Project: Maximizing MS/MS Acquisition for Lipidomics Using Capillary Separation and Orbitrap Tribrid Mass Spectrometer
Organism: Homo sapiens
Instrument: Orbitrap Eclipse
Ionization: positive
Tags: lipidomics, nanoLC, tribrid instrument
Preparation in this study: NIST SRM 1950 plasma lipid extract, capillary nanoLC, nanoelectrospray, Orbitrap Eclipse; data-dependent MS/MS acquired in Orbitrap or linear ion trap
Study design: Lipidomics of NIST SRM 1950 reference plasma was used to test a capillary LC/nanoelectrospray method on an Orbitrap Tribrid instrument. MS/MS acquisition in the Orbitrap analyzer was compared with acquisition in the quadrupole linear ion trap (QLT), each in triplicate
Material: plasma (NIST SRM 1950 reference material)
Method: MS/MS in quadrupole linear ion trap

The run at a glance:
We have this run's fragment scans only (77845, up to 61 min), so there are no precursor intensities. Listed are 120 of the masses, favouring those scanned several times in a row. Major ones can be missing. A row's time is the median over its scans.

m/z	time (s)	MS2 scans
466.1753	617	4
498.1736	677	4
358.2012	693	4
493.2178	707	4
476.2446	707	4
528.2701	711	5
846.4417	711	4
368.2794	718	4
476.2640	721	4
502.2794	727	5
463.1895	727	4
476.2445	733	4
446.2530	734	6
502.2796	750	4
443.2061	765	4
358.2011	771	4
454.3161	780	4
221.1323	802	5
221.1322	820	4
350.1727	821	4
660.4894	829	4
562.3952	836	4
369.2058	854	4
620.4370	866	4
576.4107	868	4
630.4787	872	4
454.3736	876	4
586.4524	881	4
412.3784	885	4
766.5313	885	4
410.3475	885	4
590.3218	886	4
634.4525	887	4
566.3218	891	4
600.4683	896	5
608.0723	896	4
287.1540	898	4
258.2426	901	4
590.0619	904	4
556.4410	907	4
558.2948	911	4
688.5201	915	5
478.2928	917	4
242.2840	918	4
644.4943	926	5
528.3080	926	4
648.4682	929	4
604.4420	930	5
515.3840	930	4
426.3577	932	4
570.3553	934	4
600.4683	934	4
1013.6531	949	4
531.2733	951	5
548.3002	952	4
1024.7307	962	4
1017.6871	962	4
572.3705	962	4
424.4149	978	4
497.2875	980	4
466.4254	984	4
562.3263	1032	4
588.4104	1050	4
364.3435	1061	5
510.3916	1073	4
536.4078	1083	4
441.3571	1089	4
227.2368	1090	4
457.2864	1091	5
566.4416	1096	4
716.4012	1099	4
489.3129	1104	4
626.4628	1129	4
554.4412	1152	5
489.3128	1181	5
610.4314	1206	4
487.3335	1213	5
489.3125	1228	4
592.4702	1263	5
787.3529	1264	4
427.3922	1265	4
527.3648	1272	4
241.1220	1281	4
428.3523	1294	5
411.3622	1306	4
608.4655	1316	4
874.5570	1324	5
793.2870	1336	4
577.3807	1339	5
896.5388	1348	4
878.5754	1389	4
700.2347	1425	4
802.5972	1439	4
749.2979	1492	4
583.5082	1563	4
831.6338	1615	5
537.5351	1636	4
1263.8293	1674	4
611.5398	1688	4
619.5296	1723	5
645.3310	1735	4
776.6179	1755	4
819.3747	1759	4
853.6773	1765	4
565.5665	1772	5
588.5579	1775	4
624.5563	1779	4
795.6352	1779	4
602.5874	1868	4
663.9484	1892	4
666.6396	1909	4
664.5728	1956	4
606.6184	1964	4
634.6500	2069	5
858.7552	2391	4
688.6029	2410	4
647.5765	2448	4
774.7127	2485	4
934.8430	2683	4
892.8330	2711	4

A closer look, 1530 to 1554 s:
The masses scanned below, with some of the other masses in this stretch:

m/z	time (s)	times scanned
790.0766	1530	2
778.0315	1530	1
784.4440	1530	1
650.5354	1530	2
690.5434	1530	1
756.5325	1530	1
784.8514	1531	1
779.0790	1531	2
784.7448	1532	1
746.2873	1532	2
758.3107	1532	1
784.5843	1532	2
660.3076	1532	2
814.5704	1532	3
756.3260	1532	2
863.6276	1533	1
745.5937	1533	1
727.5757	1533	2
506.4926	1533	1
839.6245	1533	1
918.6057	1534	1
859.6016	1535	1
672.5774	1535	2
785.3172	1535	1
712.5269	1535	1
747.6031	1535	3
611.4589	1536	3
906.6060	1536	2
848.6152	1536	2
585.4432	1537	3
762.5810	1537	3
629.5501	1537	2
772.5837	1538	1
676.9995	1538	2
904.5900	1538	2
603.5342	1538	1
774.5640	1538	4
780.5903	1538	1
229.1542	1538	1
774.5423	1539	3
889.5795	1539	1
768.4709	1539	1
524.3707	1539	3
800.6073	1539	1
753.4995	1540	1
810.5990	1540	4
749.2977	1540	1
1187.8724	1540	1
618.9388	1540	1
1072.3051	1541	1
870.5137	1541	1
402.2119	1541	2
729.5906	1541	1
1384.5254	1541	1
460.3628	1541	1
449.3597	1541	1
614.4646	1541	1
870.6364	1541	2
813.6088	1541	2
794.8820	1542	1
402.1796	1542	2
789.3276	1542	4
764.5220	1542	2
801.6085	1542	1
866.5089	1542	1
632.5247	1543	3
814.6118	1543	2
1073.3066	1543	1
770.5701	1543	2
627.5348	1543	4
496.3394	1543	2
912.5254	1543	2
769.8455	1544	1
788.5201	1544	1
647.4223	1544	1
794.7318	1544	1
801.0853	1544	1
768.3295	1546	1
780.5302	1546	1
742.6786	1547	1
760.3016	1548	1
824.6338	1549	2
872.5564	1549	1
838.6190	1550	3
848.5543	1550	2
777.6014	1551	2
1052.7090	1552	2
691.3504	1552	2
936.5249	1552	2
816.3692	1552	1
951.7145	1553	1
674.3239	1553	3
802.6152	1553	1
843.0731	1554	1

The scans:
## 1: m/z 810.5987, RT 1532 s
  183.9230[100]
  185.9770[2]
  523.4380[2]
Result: Tentative composition C46H85NO8P+. This scan alone may not settle the call. Much of the strong signal is not assigned to this ion.

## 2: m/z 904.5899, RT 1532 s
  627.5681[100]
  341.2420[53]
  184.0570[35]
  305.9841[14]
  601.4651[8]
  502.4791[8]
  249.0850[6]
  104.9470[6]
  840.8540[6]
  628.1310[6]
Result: Probably PI 38:4, C47H83O13P, as [M+NH4]+.
Peaks: 305.9841 = C5H9NO12P+; 601.4651 = C34H65O8+; 627.5681 = C42H75O3+

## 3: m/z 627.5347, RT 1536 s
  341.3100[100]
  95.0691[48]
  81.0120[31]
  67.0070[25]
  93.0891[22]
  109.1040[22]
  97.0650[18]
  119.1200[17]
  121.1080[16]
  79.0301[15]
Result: Ion formula C41H71O4+; adduct and structure open. This scan alone may not settle the call.

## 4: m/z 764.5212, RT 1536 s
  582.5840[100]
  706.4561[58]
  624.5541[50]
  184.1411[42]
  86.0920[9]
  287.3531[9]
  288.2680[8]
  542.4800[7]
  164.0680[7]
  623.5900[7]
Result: Tentative composition C41H76NNaO8P+.

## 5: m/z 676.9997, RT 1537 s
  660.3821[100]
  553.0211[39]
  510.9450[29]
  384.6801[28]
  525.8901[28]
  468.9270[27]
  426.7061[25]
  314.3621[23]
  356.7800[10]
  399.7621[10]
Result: Likely inorganic or metal-containing ion.

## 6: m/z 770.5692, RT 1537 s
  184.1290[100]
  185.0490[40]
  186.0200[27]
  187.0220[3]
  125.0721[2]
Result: Tentative composition C43H81NO8P+. This scan alone may not settle the call. Much of the strong signal is not assigned to this ion.

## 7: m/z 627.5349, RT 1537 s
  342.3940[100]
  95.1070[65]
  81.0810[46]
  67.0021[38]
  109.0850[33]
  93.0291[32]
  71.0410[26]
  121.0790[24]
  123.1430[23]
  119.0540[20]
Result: Tentative composition C41H71O4+. Much of the strong signal is not assigned to this ion.

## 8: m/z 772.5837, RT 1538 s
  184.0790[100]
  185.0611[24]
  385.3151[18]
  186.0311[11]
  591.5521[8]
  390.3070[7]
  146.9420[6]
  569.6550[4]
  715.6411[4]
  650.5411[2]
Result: Ion formula C43H83NO8P+; adduct and structure open. This scan alone may not settle the call. Much of the strong signal is not assigned to this ion.

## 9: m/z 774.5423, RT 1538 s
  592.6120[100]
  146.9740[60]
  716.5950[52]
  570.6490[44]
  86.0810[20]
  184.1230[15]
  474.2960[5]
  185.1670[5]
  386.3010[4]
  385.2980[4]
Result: Tentative composition C45H77NO7P+. This scan alone may not settle the call. Much of the strong signal is not assigned to this ion.

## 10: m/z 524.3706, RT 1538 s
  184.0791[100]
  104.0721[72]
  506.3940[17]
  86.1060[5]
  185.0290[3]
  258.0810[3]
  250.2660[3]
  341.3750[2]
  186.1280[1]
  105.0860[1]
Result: Ion formula C26H55NO7P+; adduct and structure open. This scan alone may not settle the call. Much of the strong signal is not assigned to this ion.

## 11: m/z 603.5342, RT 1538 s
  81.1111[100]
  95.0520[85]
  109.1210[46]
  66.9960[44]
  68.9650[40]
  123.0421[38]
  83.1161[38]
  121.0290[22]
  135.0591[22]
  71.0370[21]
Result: Ion formula C39H71O4+; adduct and structure open. This scan alone may not settle the call.

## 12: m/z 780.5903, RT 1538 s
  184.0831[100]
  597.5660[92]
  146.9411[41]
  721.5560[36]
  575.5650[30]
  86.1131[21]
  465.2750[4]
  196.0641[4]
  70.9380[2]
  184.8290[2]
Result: Tentative composition C45H83NO7P+. This scan alone may not settle the call.

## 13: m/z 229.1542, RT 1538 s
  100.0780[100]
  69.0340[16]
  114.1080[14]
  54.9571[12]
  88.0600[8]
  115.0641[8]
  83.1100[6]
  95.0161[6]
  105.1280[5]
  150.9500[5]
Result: Tentative composition C11H21N2O3+. This scan alone may not settle the call. Much of the strong signal is not assigned to this ion.

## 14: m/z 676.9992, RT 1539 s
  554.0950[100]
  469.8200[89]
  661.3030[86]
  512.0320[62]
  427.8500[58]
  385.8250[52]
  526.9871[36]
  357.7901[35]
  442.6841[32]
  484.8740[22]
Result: Likely inorganic or metal-containing ion.

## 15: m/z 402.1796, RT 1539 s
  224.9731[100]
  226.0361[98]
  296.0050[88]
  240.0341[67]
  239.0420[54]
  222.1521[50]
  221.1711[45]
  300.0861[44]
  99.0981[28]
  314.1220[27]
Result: Unassigned.

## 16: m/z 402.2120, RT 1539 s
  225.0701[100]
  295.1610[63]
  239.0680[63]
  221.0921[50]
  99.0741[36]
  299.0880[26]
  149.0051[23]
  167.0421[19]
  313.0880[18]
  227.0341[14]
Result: Likely siloxane background ion. This scan alone may not settle the call.

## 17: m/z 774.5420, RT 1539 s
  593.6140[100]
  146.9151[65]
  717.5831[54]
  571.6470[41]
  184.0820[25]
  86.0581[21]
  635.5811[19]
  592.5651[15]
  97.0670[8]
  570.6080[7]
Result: Tentative composition C45H77NO7P+. This scan alone may not settle the call. Much of the strong signal is not assigned to this ion.

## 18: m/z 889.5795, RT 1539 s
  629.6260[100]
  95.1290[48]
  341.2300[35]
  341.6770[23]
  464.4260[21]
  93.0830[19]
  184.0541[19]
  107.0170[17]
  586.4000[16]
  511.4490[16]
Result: Tentative composition C47H86O13P+. Another ion of the same compound would help confirm this.

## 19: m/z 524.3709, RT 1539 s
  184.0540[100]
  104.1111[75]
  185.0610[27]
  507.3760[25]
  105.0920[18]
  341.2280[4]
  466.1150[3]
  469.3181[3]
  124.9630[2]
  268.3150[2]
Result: Ion formula C26H55NO7P+; adduct and structure open. Much of the strong signal is not assigned to this ion.

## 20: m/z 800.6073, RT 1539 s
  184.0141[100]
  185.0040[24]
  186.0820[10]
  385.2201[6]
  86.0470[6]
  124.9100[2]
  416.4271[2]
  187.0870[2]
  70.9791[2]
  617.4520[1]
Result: Tentative composition C45H85NO8P+. The selected precursor is its M+2 isotope peak.

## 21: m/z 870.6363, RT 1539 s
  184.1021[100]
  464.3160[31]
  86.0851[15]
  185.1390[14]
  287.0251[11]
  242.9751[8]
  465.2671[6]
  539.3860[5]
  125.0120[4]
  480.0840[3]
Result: Tentative composition C52H89NO7P+. This scan alone may not settle the call.

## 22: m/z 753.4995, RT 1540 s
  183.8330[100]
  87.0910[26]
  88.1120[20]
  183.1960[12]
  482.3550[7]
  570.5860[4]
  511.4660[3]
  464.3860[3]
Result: Unassigned.

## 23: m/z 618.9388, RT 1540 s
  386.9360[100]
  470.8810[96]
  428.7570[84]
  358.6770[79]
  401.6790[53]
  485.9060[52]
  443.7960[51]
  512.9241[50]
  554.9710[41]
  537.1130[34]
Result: Likely inorganic or metal-containing ion.

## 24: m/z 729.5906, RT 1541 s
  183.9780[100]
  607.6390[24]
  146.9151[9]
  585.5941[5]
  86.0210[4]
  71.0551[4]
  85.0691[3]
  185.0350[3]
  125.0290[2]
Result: Tentative composition C41H82N2O6P+.

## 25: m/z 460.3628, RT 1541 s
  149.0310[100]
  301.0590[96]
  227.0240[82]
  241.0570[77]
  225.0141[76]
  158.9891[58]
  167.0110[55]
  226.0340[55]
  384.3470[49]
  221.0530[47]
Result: Tentative composition C25H50NO6+. Much of the strong signal is not assigned to this ion.

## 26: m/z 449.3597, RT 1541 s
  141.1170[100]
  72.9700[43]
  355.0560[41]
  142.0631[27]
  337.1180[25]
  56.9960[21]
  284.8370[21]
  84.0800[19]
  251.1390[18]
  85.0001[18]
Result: Unassigned.

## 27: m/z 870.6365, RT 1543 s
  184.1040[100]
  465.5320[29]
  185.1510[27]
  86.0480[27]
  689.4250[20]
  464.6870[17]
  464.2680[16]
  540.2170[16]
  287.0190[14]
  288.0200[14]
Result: Tentative composition C52H89NO7P+. This scan alone may not settle the call. Much of the strong signal is not assigned to this ion.

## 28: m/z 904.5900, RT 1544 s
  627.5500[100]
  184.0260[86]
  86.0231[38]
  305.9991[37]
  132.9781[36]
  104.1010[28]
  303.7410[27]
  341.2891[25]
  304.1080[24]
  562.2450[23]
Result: Tentative composition C47H87NO13P+.

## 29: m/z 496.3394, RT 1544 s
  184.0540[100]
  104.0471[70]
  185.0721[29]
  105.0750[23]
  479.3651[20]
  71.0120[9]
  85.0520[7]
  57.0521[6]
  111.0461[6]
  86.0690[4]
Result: Ion formula C24H51NO7P+; adduct and structure open. This scan alone may not settle the call.

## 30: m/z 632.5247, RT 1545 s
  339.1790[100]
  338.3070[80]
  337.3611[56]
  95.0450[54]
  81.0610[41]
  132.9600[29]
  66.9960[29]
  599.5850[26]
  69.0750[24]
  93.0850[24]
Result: Ion formula C39H70NO5+; adduct and structure open. This scan alone may not settle the call. Much of the strong signal is not assigned to this ion.

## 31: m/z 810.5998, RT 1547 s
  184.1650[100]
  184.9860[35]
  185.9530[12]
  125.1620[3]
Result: Tentative composition C46H85NO8P+. Much of the strong signal is not assigned to this ion.

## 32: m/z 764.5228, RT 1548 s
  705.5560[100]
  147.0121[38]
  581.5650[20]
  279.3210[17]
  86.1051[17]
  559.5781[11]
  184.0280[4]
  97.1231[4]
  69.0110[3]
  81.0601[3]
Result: C43H75NO8P+; most likely C43H71O8P as [M+NH4]+. No structure assigned.

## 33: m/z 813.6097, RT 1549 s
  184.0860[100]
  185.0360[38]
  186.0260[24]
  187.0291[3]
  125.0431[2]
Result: Tentative composition C45H86N2O8P+. Another ion of the same compound would help confirm this.
Peaks: 185.0360 = C8H10O3P+; 186.0260 = C6H6N2O5+•

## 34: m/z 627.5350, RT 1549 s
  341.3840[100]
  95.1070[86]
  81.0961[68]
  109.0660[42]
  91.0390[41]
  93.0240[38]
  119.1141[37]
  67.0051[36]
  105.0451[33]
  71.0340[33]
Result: Tentative composition C41H71O4+. This scan alone may not settle the call.

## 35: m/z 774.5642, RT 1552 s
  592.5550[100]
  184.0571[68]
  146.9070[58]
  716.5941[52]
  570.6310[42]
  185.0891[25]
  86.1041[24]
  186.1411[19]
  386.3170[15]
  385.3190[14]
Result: A weak lead: PS 36:0, C42H82NO10P, [M+H-H2O]+.

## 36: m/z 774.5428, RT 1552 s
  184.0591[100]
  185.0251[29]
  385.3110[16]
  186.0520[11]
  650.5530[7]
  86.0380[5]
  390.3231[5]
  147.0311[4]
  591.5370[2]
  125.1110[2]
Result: Tentative composition C45H77NO7P+. This scan alone may not settle the call.
Peaks: 184.0591 = C8H10NO4+; 186.0520 = C4H13NO5P+

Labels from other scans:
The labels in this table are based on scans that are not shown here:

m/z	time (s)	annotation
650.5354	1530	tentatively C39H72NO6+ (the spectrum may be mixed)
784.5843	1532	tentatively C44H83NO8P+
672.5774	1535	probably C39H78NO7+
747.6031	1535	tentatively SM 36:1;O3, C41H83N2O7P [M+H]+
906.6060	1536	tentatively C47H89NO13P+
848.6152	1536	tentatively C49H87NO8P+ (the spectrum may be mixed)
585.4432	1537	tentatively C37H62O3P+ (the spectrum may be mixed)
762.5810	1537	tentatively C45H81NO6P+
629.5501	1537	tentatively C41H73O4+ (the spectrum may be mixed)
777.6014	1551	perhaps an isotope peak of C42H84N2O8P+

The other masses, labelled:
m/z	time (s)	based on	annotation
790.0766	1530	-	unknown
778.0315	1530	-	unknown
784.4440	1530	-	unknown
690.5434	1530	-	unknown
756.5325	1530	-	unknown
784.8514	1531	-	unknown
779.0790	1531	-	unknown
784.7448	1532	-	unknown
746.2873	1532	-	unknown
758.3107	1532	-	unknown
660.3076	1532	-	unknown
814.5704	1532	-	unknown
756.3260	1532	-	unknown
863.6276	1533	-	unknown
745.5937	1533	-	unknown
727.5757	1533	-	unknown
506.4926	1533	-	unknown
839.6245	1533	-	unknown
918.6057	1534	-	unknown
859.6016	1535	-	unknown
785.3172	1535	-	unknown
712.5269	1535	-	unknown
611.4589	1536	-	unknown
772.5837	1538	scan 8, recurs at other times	probably C43H83NO8P+ (the spectrum may be mixed) (perhaps background, or a peak's tail)
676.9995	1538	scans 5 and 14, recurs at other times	probably an inorganic or metal-containing ion (perhaps background, or a peak's tail)
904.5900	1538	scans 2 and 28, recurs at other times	likely PI 38:4, C47H83O13P [M+NH4]+ (perhaps background, or a peak's tail)
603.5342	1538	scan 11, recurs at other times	probably C39H71O4+ (perhaps background, or a peak's tail)
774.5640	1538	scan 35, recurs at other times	tentatively PS 36:0, C42H82NO10P [M+H-H2O]+ (perhaps background, or a peak's tail)
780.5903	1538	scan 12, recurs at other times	tentatively C45H83NO7P+ (perhaps background, or a peak's tail)
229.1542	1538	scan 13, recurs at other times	tentatively C11H21N2O3+ (the spectrum may be mixed) (perhaps background, or a peak's tail)
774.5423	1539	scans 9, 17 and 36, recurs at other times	tentatively C45H77NO7P+ (the spectrum may be mixed) (perhaps background, or a peak's tail)
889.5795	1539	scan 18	tentatively C47H86O13P+
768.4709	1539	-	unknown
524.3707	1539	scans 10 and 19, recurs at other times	probably C26H55NO7P+ (the spectrum may be mixed) (perhaps background, or a peak's tail)
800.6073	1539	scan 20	perhaps an isotope peak of C45H85NO8P+
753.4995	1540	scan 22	unknown
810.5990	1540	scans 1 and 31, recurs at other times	tentatively C46H85NO8P+ (the spectrum may be mixed) (perhaps background, or a peak's tail)
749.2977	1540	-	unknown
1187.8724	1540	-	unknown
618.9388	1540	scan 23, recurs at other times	probably an inorganic or metal-containing ion (perhaps background, or a peak's tail)
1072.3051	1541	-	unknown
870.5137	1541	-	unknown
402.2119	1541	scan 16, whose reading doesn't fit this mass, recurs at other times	unknown (perhaps background, or a peak's tail)
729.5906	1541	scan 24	tentatively C41H82N2O6P+
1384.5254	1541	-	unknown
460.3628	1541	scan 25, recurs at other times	tentatively C25H50NO6+ (the spectrum may be mixed) (perhaps background, or a peak's tail)
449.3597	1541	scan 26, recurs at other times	unknown (perhaps background, or a peak's tail)
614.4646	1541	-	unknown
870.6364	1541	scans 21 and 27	tentatively C52H89NO7P+
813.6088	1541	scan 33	tentatively C45H86N2O8P+
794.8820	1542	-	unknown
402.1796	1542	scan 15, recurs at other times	unknown (perhaps background, or a peak's tail)
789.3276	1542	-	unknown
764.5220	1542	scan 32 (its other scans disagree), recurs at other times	probably C43H71O8P [M+NH4]+ (perhaps background, or a peak's tail)
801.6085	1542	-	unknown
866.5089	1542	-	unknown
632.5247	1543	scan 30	probably C39H70NO5+ (the spectrum may be mixed)
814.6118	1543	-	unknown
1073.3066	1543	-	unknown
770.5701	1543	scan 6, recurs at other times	tentatively C43H81NO8P+ (the spectrum may be mixed) (perhaps background, or a peak's tail)
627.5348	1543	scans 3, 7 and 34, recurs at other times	probably C41H71O4+ (perhaps background, or a peak's tail)
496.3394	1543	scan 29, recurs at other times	probably C24H51NO7P+ (perhaps background, or a peak's tail)
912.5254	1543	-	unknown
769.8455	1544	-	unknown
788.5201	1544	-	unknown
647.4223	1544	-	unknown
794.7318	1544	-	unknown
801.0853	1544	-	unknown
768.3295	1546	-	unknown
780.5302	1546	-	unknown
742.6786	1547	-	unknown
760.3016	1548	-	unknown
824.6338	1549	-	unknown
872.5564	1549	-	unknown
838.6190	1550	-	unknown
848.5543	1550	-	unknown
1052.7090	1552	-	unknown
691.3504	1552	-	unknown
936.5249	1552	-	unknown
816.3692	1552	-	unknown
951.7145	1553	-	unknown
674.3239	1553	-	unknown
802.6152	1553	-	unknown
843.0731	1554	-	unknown